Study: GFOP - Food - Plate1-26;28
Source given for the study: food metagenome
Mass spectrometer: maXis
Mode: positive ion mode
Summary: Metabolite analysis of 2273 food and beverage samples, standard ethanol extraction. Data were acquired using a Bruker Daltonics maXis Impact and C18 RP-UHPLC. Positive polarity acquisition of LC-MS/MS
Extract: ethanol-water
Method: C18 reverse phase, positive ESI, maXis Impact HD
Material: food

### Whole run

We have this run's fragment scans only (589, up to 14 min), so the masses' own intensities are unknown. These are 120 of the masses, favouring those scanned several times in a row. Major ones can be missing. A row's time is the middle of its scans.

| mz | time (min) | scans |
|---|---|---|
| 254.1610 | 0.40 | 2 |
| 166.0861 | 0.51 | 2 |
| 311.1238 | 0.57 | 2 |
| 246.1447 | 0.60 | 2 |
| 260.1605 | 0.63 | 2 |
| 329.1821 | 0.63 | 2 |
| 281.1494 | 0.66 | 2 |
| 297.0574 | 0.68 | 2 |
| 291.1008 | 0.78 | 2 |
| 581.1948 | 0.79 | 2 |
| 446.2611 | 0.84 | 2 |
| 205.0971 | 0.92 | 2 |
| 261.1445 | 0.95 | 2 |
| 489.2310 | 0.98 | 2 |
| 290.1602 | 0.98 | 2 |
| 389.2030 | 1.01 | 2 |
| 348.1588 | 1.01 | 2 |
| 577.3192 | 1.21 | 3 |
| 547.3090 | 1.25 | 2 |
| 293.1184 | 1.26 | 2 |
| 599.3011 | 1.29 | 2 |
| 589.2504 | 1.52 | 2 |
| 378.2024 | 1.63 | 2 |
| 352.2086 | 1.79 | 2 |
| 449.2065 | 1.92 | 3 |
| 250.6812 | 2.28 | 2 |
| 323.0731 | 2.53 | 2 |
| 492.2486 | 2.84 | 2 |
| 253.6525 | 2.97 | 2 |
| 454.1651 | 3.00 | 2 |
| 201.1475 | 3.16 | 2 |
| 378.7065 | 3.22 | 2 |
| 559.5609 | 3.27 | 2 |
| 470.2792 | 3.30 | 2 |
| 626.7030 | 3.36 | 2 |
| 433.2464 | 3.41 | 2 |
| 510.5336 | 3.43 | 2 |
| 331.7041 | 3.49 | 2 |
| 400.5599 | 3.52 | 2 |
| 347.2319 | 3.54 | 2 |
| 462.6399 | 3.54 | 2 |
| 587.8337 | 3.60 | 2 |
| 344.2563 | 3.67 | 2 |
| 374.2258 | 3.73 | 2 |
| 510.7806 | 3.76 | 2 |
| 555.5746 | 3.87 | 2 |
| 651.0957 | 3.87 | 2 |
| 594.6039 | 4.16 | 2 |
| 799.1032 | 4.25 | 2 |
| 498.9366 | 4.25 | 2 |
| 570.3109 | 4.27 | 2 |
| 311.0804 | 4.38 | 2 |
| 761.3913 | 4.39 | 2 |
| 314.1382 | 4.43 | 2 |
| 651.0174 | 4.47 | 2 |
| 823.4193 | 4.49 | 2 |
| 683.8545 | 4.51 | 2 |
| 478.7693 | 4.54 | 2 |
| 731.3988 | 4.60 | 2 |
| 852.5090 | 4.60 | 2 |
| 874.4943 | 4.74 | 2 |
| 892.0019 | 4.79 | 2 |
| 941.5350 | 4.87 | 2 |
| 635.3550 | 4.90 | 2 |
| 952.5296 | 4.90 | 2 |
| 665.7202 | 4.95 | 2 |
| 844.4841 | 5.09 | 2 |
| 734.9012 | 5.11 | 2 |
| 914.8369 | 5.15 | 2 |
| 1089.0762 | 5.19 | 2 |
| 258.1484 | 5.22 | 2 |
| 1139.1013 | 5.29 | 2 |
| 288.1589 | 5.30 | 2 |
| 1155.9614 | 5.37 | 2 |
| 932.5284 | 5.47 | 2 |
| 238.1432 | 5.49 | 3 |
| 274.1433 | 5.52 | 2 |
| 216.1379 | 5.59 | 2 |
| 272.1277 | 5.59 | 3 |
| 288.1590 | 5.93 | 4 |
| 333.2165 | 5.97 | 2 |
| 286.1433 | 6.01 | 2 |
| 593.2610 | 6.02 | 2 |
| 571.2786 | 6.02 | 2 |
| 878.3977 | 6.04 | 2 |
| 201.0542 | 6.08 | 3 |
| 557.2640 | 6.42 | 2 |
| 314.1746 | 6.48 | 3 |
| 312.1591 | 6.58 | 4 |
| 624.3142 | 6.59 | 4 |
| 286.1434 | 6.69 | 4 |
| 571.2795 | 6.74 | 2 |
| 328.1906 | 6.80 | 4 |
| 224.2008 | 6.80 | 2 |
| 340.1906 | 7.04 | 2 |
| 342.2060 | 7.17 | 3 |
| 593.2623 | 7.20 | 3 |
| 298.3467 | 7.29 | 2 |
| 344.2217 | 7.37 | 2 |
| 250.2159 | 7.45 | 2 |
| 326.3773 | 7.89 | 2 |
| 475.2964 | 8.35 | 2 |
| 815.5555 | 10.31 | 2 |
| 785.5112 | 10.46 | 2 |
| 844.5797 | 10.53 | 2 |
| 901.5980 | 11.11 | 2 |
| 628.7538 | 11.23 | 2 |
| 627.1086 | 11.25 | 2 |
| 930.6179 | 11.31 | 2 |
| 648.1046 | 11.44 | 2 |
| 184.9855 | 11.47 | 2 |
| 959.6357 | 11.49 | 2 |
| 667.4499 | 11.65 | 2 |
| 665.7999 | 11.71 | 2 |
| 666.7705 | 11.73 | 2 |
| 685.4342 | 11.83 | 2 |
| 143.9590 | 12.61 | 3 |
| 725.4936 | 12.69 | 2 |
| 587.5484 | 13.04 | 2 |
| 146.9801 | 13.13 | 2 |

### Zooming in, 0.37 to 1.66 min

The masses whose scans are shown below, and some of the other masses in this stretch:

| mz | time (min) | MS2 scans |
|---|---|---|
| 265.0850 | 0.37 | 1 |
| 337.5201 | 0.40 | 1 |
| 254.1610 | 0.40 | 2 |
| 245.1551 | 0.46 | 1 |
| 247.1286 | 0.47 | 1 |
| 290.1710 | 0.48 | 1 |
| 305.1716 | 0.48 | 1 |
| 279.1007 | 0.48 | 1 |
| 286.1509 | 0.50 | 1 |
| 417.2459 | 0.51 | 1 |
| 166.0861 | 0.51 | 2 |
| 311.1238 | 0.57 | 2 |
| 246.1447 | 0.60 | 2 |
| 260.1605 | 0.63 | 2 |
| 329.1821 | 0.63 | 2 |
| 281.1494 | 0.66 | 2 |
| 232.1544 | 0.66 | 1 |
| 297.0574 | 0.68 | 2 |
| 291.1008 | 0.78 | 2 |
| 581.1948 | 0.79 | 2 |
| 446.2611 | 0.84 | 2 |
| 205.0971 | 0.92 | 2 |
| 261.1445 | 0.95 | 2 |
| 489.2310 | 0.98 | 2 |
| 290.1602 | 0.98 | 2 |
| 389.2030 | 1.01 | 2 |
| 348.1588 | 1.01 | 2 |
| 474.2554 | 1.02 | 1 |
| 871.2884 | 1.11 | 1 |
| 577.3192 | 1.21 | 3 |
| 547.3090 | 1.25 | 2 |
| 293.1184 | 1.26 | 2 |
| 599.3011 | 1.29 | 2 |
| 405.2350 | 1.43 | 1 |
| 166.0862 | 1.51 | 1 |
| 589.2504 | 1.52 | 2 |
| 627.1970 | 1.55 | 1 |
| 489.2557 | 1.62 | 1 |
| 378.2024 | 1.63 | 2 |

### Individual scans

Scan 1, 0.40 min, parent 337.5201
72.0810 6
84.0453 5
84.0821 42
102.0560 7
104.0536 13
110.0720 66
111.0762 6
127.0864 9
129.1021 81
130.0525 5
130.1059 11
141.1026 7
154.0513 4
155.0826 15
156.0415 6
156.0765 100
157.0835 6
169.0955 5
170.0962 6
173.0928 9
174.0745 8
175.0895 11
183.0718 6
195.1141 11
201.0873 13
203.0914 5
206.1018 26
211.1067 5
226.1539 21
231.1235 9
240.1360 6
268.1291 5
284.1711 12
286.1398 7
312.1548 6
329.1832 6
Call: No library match. No formula scored well. Small ions: 129.1021 C6H13N2O+, 127.0864 C6H11N2O+, 72.0810 C4H10N+.

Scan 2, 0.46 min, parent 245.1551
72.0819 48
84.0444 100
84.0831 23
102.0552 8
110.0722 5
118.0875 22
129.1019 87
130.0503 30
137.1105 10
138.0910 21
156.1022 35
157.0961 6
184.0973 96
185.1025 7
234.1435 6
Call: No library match. No formula scored well.

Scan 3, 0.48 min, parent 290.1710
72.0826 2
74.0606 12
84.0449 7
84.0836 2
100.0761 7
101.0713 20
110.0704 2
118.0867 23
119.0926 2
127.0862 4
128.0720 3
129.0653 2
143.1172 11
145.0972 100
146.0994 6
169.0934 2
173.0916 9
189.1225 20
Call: Tentatively Thr-Ala-Val, CC(NC(=O)C(N)C(C)O)C(=O)NC(C(=O)O)C(C)C or a related isomer (C12H23N3O5, [M+H]+). Confidence 0.53. Likely class: Carboxylic acids and derivatives.

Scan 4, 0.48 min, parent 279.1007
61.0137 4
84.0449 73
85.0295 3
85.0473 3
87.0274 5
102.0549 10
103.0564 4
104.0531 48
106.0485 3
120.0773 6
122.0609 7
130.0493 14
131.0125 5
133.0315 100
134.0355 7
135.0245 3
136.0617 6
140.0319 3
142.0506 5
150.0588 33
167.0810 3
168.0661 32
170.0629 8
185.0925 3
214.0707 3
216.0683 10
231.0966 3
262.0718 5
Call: Level 3: C10H18N2O5S | [M+H]+ | gamma-Glutamylmethionine or isomer | CSCCC(NC(=O)CCC(N)C(=O)O)C(=O)O. Belongs to Organic acids and derivatives > Carboxylic acids and derivatives.

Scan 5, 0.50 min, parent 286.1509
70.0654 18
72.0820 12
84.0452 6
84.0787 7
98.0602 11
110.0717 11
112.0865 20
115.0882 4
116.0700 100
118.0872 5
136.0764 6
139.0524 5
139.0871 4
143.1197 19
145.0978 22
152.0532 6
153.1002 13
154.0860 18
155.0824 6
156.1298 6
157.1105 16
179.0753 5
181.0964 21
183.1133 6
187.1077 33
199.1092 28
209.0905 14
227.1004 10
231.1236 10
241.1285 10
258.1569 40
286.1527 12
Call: Tentative composition C11H20N5O4+. This spectrum alone may not be enough to confirm it. Confidence 0.60.
Candidates for C11H19N5O4 [M+H]+, with the chance of each: cyclo(L-arginyl-glutamyl), N=C(N)NCCCC1NC(=O)C(CCC(=O)O)NC1=O, p=19%; NC(N)=NCCCC(NC(=O)C1CCC(=O)N1)C(=O)O, p=5%; none of these, p=76%

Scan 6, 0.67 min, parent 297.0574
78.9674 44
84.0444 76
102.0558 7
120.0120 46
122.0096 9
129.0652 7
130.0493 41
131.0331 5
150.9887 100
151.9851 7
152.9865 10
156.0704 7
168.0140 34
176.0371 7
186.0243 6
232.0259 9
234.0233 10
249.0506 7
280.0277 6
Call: Assigned ions: 150.9887 C4H7O2S2+, 120.0120 C3H6NO2S+, 84.0444 C4H6NO+. Likely formula C9H16N2O5S2 ([M+H]+, ion C9H17N2O5S2+). Confidence 1.00. Likely class: Carboxylic acids and derivatives.
Candidates for C9H16N2O5S2 [M+H]+, with the chance of each: CSSCC(NC(=O)CCC(N)C(=O)O)C(=O)O (in silico), p=22%; none of these, p=78%

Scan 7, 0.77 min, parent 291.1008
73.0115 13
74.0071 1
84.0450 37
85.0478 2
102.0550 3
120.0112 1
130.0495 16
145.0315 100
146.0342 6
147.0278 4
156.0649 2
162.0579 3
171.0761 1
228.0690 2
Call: [M+H]+, C11H18N2O5S, C=CCSCC(NC(=O)CCC(N)C(=O)O)C(=O)O, Glutamyl-S-allylcysteine [level 2]. (Carboxylic acids and derivatives)

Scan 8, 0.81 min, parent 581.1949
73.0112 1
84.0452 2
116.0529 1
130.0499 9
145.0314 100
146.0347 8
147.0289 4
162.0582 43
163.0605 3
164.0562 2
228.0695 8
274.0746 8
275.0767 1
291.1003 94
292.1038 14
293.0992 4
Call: Elutes with scan 7, and the two masses fit one molecule, C11H18N2O5S, as [M+H]+ there and [2M+H]+ here. So this ion is probably C22H37N4O10S2+.

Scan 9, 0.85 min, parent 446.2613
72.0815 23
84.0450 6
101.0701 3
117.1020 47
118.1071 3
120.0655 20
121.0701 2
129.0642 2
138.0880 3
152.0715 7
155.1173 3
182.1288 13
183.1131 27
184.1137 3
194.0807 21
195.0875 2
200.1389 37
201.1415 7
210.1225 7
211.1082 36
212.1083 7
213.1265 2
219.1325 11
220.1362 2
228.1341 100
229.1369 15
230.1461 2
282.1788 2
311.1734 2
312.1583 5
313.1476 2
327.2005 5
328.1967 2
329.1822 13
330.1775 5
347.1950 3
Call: Likely formula C19H35N5O7 ([M+H]+, ion C19H36N5O7+). Confidence 0.97.
Candidates for C19H35N5O7 [M+H]+, with the chance of each: CC(C)C(N)C(=O)NC(CCC(N)=O)C(=O)NC(C(=O)NC(C(=O)O)C(C)O)C(C)C (in silico), p=19%; none of these, p=81%

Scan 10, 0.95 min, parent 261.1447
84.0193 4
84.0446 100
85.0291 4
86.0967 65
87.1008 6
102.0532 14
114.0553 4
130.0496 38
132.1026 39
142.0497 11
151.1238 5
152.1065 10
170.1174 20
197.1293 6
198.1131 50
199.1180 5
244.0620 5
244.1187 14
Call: Fragments: 198.1131 C10H16NO3+, 170.1174 C9H16NO2+, 132.1026 C6H14NO2+, 130.0496 C5H8NO3+, 86.0967 C5H12N+, 84.0446 C4H6NO+. Neutral formula C11H20N2O5 ([M+H]+); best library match gamma-Glutamylleucine, SMILES CC(C)CC(N=C(O)CCC(N)C(=O)O)C(=O)O. Stereochemistry is not determined. (Organic acids and derivatives > Carboxylic acids and derivatives)

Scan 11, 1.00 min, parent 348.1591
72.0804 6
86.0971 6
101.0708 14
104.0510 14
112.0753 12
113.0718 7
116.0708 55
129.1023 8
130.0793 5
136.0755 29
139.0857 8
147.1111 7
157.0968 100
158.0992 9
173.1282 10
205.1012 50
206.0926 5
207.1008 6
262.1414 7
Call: Likely formula C14H25N3O5S ([M+H]+, ion C14H26N3O5S+). Confidence 0.98. Likely class: Carboxylic acids and derivatives.
Candidates for C14H25N3O5S [M+H]+, with the chance of each: Thr-Met-Pro, CSCCC(NC(=O)C(N)C(C)O)C(=O)N1CCCC1C(=O)O, p=49%; none of these, p=51%

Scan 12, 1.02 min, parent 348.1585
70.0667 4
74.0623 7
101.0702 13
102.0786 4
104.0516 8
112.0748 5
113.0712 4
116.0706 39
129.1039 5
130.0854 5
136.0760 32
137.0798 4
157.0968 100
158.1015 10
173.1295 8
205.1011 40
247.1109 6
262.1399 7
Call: Likely formula C14H25N3O5S ([M+H]+, ion C14H26N3O5S+). Confidence 0.99. Likely class: Carboxylic acids and derivatives.
Candidates for C14H25N3O5S [M+H]+, with the chance of each: Thr-Met-Pro, CSCCC(NC(=O)C(N)C(C)O)C(=O)N1CCCC1C(=O)O, p=49%; none of these, p=51%

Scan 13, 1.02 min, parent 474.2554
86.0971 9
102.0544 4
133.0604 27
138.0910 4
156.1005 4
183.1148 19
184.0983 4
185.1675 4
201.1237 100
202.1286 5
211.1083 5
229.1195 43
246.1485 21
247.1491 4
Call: Assigned product ions: 246.1485 C15H20NO2+, 201.1237 C9H17N2O3+, 133.0604 C4H9N2O3+, 86.0971 C5H12N+. Ion formula C20H36N5O8+; adduct and structure open. Confidence 1.00.

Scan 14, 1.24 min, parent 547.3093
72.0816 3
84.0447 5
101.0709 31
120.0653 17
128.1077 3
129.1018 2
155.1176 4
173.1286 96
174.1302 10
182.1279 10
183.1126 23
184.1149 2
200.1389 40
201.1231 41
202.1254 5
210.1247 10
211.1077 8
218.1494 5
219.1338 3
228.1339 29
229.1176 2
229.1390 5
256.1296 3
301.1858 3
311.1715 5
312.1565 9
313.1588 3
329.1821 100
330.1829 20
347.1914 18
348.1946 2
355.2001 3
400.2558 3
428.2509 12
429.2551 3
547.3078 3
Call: Likely formula C23H42N6O9 ([M+H]+, ion C23H43N6O9+). Confidence 0.93. Likely class: Carboxylic acids and derivatives.
Candidates for C23H42N6O9 [M+H]+, with the chance of each: CC(C)C(NC(=O)C(CCC(N)=O)NC(=O)C(NC(=O)C(N)C(C)O)C(C)C)C(=O)NC(C(=O)O)C(C)O (in silico), p=18%; none of these, p=82%

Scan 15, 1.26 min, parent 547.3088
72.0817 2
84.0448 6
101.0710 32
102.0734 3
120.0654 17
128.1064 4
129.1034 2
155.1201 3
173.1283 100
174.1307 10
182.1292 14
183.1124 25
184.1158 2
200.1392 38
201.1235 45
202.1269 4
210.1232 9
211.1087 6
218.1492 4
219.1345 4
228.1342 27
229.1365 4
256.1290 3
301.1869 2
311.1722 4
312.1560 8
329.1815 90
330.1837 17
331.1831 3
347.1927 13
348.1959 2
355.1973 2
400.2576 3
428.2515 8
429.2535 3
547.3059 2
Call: Assigned ions: 201.1235 C9H17N2O3+, 173.1283 C8H17N2O2+. Likely formula C23H42N6O9 ([M+H]+, ion C23H43N6O9+). Confidence 0.94. Likely class: Carboxylic acids and derivatives.
Candidates for C23H42N6O9 [M+H]+, with the chance of each: CC(C)C(NC(=O)C(CCC(N)=O)NC(=O)C(NC(=O)C(N)C(C)O)C(C)C)C(=O)NC(C(=O)O)C(C)O (in silico), p=18%; none of these, p=82%

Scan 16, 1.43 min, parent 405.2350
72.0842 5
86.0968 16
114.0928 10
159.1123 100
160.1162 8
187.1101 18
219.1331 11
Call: Likely formula C17H32N4O7 ([M+H]+, ion C17H33N4O7+). Confidence 0.96. Likely class: Polypeptides.
Candidates for C17H32N4O7 [M+H]+, with the chance of each: CC(C)CC(NC(=O)C(NC(=O)C(N)CO)C(C)C)C(=O)NC(CO)C(=O)O, p=44%; CCC(C)C(NC(=O)C(NC(=O)C(N)CO)C(C)C)C(=O)NC(CO)C(=O)O (in silico), p=4%; none of these, p=52%

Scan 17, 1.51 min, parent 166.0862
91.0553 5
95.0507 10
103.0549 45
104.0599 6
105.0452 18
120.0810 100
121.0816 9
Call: Tentative composition C9H12NO2+. May be an in-source fragment. Confidence 0.87.

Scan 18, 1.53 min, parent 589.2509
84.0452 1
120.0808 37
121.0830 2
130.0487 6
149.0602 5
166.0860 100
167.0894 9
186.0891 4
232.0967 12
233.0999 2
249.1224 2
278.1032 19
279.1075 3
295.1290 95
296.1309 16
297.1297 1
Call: Peaks explained: 295.1290 C14H19N2O5+, 166.0860 C9H12NO2+, 120.0808 C8H10N+. Ion formula C28H37N4O10+; adduct and structure open. Confidence 1.00. Likely class: Carboxylic acids and derivatives.

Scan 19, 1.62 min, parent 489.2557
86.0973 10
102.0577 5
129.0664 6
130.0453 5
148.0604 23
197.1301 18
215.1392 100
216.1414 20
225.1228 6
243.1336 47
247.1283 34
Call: Ion formula C21H37N4O9+; adduct and structure open. Confidence 0.96. Likely class: Polypeptides.

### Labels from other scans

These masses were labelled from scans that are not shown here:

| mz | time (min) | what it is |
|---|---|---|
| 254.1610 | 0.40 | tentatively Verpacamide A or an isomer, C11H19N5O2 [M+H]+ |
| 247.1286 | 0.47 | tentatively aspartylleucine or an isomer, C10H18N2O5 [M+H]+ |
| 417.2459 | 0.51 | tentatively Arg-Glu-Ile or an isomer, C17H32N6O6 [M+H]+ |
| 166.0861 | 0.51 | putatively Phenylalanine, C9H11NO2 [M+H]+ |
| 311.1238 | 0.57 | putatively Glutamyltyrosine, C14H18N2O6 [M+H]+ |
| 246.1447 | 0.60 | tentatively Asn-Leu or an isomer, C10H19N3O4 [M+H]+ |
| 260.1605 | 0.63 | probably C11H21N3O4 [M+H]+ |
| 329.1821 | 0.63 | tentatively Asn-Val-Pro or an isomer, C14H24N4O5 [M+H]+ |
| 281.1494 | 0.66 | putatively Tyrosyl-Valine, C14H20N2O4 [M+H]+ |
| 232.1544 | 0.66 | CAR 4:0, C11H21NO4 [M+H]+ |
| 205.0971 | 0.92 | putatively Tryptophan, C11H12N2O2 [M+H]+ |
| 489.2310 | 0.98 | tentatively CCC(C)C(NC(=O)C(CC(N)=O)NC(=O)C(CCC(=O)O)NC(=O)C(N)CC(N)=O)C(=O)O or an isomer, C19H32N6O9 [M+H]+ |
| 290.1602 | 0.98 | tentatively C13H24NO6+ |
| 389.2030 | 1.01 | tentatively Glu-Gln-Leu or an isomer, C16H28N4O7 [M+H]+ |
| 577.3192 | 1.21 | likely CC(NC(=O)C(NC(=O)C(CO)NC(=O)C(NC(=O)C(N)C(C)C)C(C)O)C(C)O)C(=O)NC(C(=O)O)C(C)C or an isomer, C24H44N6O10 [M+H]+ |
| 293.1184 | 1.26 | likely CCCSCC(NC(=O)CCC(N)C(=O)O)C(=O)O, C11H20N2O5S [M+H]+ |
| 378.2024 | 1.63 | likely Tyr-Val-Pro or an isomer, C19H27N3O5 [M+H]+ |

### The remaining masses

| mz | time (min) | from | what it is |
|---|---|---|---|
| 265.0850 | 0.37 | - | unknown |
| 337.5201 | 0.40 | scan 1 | unknown |
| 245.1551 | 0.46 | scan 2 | unknown |
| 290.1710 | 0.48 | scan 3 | tentatively Thr-Ala-Val or an isomer, C12H23N3O5 [M+H]+ |
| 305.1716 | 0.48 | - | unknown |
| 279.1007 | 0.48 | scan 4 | tentatively gamma-Glutamylmethionine or an isomer, C10H18N2O5S [M+H]+ |
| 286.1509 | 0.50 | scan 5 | tentatively C11H20N5O4+ |
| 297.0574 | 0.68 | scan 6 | probably C9H16N2O5S2 [M+H]+ |
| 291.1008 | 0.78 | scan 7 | putatively Glutamyl-S-allylcysteine, C11H18N2O5S [M+H]+ |
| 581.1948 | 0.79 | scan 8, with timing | probably [2M+H]+ of the molecule that gives 291.1008 (putatively Glutamyl-S-allylcysteine) |
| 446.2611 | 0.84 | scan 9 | probably C19H35N5O7 [M+H]+ |
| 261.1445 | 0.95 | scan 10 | putatively gamma-Glutamylleucine or an isomer, C11H20N2O5 [M+H]+ |
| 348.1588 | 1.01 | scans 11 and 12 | probably C14H25N3O5S [M+H]+ |
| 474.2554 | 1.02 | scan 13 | C20H36N5O8+ |
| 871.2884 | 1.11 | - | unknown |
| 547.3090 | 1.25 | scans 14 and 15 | probably C23H42N6O9 [M+H]+ |
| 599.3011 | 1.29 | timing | probably [M+Na]+ of the molecule that gives 577.3192 (C24H44N6O10) |
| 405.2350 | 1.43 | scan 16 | probably C17H32N4O7 [M+H]+ |
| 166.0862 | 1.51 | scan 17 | tentatively C9H12NO2+ |
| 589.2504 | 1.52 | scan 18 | C28H37N4O10+ |
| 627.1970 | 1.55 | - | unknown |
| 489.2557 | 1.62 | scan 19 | C21H37N4O9+ |

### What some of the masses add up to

- At 0.78 min, 2 masses probably come from one molecule, putatively Glutamyl-S-allylcysteine (C11H18N2O5S): 291.1008 [M+H]+ and 581.1948 [2M+H]+.
- At 1.21 min, 2 masses probably come from one molecule, likely CC(NC(=O)C(NC(=O)C(CO)NC(=O)C(NC(=O)C(N)C(C)C)C(C)O)C(C)O)C(=O)NC(C(=O)O)C(C)C or an isomer (C24H44N6O10): 577.3192 [M+H]+ and 599.3011 [M+Na]+.